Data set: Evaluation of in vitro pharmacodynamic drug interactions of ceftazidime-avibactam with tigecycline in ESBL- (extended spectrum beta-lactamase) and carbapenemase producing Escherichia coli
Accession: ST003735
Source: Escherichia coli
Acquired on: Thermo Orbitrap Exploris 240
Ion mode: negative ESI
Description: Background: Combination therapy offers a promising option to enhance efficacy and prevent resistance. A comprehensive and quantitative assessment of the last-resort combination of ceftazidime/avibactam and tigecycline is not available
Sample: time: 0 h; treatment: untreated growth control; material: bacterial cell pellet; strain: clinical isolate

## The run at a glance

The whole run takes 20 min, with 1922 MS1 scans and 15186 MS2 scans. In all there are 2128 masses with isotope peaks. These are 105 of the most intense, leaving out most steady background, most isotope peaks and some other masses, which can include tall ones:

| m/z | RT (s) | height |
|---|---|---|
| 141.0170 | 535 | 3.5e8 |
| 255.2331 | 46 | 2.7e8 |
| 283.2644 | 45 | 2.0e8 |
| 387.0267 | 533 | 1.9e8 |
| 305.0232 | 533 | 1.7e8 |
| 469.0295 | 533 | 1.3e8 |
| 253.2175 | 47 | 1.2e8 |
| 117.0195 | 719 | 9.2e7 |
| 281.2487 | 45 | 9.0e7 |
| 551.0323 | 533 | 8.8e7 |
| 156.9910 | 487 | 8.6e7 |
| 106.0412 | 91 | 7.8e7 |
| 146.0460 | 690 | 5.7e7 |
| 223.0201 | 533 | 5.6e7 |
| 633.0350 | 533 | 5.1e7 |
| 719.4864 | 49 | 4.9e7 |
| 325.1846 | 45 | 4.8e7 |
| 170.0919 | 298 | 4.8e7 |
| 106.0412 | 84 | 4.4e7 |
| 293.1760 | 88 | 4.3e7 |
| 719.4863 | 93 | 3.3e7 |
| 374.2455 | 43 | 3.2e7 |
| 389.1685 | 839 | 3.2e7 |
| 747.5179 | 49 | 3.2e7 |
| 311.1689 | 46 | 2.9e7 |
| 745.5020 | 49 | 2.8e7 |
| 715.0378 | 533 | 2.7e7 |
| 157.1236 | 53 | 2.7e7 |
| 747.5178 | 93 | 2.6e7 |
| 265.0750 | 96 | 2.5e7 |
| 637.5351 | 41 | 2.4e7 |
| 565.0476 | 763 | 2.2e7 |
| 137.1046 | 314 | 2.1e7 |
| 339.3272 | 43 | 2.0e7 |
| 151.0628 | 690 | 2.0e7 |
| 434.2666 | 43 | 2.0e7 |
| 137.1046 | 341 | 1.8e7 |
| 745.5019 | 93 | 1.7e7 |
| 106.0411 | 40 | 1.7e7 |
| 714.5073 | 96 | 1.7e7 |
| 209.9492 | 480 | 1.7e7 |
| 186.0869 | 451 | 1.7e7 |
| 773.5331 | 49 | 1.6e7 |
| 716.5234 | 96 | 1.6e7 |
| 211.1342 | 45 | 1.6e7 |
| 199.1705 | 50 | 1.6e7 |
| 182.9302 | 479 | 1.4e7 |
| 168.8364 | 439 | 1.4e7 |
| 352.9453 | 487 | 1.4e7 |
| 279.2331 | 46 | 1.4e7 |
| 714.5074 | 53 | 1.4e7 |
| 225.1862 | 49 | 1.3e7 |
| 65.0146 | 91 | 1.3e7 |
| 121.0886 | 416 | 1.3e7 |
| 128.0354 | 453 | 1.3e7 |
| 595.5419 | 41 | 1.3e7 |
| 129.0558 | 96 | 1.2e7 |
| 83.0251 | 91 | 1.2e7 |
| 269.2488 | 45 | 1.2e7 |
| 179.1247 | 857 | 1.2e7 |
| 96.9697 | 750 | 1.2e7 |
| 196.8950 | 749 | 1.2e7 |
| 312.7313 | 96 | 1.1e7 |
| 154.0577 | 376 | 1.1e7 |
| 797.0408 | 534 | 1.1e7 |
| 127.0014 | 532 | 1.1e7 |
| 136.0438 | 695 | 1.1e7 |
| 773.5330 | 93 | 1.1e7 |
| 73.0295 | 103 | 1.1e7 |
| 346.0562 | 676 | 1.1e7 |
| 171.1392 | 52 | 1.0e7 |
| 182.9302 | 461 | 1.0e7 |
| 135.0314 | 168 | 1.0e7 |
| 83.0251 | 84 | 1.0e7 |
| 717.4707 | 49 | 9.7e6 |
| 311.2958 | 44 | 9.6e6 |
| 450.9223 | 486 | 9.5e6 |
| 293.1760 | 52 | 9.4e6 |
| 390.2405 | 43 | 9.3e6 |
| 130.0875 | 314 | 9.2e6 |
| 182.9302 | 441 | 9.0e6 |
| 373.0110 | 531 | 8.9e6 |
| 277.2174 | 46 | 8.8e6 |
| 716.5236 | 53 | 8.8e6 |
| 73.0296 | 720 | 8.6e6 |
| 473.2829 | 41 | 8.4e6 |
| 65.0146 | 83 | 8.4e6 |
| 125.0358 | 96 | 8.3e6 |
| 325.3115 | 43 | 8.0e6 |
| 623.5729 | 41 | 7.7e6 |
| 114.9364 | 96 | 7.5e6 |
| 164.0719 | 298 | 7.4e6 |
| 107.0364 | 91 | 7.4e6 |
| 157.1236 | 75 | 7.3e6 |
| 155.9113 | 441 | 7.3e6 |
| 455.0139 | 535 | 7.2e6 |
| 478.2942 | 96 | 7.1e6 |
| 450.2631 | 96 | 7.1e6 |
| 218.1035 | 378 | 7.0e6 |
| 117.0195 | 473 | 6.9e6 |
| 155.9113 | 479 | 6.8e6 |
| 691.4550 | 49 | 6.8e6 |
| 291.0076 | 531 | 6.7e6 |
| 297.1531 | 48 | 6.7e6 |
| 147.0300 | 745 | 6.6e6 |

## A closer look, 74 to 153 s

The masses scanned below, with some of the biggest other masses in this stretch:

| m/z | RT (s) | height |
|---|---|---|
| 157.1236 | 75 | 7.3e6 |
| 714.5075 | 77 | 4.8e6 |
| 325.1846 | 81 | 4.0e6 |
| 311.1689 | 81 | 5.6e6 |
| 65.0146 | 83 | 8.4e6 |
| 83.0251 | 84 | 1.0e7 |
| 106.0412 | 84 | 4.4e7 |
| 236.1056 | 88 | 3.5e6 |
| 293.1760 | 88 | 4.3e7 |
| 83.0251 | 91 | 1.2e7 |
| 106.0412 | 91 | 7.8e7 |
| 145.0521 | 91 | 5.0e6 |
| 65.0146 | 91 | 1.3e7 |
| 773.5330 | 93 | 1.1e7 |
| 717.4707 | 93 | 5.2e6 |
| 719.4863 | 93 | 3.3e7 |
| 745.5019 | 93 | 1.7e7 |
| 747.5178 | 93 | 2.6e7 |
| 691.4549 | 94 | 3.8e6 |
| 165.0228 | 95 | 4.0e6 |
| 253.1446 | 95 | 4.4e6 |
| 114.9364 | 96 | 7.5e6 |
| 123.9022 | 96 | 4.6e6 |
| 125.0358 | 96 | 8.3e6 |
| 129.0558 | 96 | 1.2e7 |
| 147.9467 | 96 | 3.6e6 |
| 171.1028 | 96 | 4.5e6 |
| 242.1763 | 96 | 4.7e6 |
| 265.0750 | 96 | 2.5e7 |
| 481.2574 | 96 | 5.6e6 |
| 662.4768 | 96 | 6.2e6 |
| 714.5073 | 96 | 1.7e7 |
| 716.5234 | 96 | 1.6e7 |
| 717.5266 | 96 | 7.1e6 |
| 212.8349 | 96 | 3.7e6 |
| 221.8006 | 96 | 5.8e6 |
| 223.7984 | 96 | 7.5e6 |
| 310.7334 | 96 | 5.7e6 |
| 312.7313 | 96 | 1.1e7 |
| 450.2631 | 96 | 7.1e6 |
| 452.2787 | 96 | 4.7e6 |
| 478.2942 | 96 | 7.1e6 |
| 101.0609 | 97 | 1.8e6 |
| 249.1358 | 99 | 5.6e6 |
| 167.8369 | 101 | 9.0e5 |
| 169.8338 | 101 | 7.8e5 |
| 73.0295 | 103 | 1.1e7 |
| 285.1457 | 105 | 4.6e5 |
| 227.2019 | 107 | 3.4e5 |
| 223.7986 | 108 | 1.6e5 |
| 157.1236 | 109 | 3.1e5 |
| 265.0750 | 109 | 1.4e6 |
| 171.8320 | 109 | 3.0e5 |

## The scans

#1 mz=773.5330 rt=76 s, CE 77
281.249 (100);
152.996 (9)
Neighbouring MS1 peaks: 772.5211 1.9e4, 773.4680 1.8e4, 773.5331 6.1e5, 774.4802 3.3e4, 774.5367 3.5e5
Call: Lipid: PG 18:1_18:1 (C42H79O10P, [M-H]-).
Annotated peaks: m/z 281.249 C18H33O2-; m/z 152.996 C3H6O5P-

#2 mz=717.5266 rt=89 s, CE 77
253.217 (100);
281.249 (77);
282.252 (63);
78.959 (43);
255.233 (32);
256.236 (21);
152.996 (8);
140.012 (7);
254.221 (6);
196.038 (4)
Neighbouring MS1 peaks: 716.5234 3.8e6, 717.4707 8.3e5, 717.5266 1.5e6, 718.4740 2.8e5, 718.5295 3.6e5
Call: Tentatively the lipid PE 34:1 (C39H76NO8P, [M-H]-). The selected precursor is its M+1 isotope peak. Estimated probability 0.51.

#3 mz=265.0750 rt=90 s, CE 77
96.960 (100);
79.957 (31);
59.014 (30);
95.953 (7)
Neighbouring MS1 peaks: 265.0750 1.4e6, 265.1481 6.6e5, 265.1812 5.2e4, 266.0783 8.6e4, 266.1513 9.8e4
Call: Ion formula probably C10H17O6S-. Estimated probability 0.72.
Annotated peaks: m/z 96.960 HO4S-; m/z 59.014 C2H3O2-

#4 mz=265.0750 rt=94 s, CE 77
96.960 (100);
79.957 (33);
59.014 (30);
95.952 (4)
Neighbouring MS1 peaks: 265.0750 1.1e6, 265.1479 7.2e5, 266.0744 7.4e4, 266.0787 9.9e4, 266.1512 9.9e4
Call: Ion formula probably C10H17O6S-. Estimated probability 0.72.
Annotated peaks: m/z 96.960 HO4S-; m/z 59.014 C2H3O2-

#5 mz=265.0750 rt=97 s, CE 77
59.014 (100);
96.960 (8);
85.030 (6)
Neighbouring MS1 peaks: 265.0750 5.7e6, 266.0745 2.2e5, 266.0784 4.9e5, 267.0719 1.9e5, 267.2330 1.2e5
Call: Ion C10H17O6S-, likely [M-H]- of C10H18O6S; structure open. A better scan would help confirm this. Estimated probability 0.72.
Annotated peaks: m/z 96.960 HO4S-; m/z 85.030 C4H5O2-; m/z 59.014 C2H3O2-

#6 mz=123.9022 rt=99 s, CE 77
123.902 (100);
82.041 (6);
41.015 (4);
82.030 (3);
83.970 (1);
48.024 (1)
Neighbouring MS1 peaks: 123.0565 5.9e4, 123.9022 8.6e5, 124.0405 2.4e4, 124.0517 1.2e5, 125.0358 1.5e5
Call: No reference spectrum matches. No confident formula.

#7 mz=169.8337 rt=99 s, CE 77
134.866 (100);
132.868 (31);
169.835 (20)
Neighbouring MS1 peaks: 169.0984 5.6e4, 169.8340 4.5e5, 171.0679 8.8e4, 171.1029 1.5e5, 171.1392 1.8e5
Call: Likely inorganic or metal-containing ion. A better scan would help confirm this. Estimated probability 0.78.

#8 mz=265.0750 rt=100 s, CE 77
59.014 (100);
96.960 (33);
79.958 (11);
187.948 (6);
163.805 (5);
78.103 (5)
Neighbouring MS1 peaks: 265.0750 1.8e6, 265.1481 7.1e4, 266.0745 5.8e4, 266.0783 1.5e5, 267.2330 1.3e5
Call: Ion C10H17O6S-, likely [M-H]- of C10H18O6S; structure open. A better scan would help confirm this. Estimated probability 0.72.
Annotated peaks: m/z 96.960 HO4S-; m/z 59.014 C2H3O2-

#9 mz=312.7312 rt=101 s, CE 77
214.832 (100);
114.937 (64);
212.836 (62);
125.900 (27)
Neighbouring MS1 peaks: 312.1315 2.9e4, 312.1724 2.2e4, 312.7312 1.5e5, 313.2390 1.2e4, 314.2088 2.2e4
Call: Likely inorganic or metal-containing ion. Estimated probability 0.80.

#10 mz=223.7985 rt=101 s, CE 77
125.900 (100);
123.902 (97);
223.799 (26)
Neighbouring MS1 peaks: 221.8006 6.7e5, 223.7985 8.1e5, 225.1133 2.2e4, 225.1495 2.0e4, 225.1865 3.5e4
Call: Likely inorganic or metal-containing ion. Estimated probability 0.65.

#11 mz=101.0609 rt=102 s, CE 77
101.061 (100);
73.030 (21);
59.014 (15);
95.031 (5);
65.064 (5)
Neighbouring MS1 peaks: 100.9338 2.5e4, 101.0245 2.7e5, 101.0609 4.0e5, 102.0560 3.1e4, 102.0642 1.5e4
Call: Ion C5H9O2-, likely [M-H]- of C5H10O2; structure open. Estimated probability 0.89.
Possible structures for C5H10O2 [M-H]- (probability): 2-methylcyclobutane-1,1-diol, CC1CCC1(O)O (28%); Ethyl propionate, CCOC(=O)CC (6%); not listed (66%)
Annotated peaks: m/z 101.061 C5H9O2- (precursor); m/z 73.030 C3H5O2- (C2H4 lost); m/z 59.014 C2H3O2- (C3H6 lost)

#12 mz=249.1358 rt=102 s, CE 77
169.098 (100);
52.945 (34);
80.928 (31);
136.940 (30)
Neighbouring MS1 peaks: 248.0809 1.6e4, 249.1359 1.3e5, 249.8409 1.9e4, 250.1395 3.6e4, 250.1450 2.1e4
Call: Ion formula probably C12H17N4O2-. A better scan would help confirm this. Estimated probability 0.70.
Annotated peaks: m/z 169.098 C8H13N2O2- (C4H4N2 lost)

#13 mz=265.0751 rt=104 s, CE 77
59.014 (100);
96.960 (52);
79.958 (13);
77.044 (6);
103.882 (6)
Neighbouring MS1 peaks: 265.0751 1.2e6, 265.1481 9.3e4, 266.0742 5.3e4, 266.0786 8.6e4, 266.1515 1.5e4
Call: Ion formula probably C10H17O6S-. A better scan would help confirm this. Estimated probability 0.89.
Annotated peaks: m/z 96.960 HO4S-; m/z 59.014 C2H3O2-

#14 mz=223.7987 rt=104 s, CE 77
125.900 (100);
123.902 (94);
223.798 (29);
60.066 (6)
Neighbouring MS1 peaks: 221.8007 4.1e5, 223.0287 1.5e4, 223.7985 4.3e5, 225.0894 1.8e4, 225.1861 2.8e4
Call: Likely inorganic or metal-containing ion. A better scan would help confirm this. Estimated probability 0.78.

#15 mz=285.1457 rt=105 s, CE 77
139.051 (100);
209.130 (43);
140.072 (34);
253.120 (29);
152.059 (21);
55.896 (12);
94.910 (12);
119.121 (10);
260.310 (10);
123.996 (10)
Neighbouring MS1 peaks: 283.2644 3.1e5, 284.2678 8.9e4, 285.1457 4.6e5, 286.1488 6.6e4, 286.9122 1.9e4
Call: Ion C13H21N2O5-, likely [M-H]- of C13H22N2O5; structure open. Estimated probability 0.98. Class: Carboxylic acids and derivatives.
Annotated peaks: m/z 253.120 C12H17N2O4- (CH4O lost); m/z 209.130 C11H17N2O2- (C2H4O3 lost); m/z 152.059 C7H8N2O2-•; m/z 140.072 C7H10NO2-; m/z 139.051 C6H7N2O2-

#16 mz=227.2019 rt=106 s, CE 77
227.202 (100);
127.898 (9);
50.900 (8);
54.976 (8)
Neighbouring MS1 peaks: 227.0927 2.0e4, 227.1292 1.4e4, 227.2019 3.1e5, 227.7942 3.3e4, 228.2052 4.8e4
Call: Ion formula probably C14H27O2-. May be an in-source fragment.

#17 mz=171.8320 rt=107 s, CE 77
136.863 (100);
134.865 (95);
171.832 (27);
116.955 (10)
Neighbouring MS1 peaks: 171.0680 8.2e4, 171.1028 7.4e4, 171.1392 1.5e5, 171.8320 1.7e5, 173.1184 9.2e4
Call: Likely inorganic or metal-containing ion. A better scan would help confirm this. Estimated probability 0.78.

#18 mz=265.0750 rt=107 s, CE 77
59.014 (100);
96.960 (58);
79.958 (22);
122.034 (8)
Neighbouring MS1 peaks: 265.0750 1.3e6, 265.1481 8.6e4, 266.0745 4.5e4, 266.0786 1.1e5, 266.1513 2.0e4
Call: Ion formula probably C10H17O6S-. A better scan would help confirm this. Estimated probability 0.89.
Annotated peaks: m/z 96.960 HO4S-; m/z 59.014 C2H3O2-

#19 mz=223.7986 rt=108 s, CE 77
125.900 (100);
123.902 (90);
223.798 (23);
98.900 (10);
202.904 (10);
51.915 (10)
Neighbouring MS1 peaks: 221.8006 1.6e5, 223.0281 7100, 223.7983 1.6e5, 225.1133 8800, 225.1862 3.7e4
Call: Likely inorganic or metal-containing ion. Estimated probability 0.65.

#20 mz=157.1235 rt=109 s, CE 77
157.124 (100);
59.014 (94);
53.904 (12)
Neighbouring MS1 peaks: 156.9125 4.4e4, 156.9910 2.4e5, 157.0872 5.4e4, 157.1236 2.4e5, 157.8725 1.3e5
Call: Ion C9H17O2-, likely [M-H]- of C9H18O2; structure open. A better scan would help confirm this. Estimated probability 0.92. The spectrum may be mixed.
Possible structures for C9H18O2 [M-H]- (probability): Heptyl acetate, CCCCCCCOC(C)=O (17%); 3,5,5-trimethyl-hexanoic acid, CC(CC(=O)O)CC(C)(C)C (6%); not listed (77%)
Annotated peaks: m/z 157.124 C9H17O2- (precursor); m/z 59.014 C2H3O2- (C7H14 lost)

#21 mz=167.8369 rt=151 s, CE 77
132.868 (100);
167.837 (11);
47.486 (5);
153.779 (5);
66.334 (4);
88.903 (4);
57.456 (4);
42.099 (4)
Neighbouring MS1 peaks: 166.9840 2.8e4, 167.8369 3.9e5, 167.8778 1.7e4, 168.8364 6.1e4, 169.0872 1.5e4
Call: Likely inorganic or metal-containing ion. A better scan would help confirm this. Estimated probability 0.78.

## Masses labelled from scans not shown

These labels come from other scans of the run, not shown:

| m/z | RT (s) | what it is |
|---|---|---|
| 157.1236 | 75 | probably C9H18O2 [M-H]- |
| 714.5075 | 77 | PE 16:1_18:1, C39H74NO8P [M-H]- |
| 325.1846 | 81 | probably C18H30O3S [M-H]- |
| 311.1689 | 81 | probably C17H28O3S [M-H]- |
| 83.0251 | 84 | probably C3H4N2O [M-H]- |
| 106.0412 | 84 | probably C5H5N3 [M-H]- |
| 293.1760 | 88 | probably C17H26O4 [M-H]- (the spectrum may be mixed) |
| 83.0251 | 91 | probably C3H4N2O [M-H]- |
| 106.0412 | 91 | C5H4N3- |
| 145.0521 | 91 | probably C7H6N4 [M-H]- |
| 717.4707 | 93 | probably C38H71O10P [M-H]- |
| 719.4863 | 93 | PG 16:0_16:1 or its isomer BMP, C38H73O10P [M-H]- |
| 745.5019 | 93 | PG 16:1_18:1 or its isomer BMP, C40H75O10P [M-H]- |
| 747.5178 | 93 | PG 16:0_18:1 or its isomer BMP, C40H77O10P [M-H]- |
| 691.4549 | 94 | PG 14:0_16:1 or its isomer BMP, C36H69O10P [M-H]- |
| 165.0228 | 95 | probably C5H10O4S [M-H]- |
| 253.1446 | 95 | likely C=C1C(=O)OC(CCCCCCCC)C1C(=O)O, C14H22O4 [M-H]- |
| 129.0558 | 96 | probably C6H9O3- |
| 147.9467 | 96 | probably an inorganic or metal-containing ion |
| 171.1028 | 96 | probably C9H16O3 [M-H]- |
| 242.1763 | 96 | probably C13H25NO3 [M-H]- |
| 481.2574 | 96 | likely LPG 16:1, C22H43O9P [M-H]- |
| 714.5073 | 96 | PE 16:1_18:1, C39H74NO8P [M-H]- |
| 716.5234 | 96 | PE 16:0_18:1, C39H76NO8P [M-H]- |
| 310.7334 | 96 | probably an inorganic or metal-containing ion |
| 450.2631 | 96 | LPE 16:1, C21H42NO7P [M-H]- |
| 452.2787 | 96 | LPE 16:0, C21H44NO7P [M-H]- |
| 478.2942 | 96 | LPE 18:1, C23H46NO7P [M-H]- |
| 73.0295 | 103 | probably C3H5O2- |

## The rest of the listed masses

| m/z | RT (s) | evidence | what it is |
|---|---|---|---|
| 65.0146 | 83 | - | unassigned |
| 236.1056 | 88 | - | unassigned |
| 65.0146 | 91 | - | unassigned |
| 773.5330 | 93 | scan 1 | PG 18:1_18:1 or its isomer BMP, C42H79O10P [M-H]- |
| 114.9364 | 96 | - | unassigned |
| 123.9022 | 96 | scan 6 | unassigned |
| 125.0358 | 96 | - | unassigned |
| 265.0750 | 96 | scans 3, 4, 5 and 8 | probably C10H18O6S [M-H]- |
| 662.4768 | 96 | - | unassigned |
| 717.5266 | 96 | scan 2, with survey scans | probably an isotope peak of 716.5234 |
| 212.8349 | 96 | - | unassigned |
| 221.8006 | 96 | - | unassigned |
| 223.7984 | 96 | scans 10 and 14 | probably an inorganic or metal-containing ion |
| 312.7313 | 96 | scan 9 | probably an inorganic or metal-containing ion |
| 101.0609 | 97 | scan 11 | probably C5H10O2 [M-H]- |
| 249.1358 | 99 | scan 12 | tentatively C12H17N4O2- |
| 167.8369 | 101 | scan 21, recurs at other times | probably an inorganic or metal-containing ion (perhaps background, or a peak's tail) |
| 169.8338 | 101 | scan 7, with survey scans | probably an isotope peak of 167.8369 |
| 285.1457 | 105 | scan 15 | probably C13H22N2O5 [M-H]- |
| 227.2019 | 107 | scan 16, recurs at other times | tentatively C14H27O2- (perhaps background, or a peak's tail) |
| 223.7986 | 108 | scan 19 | probably an inorganic or metal-containing ion |
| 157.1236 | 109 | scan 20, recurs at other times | probably C9H18O2 [M-H]- (the spectrum may be mixed) (perhaps background, or a peak's tail) |
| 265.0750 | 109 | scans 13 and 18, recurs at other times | tentatively C10H17O6S- (perhaps background, or a peak's tail) |
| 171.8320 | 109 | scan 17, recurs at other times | probably an inorganic or metal-containing ion (perhaps background, or a peak's tail) |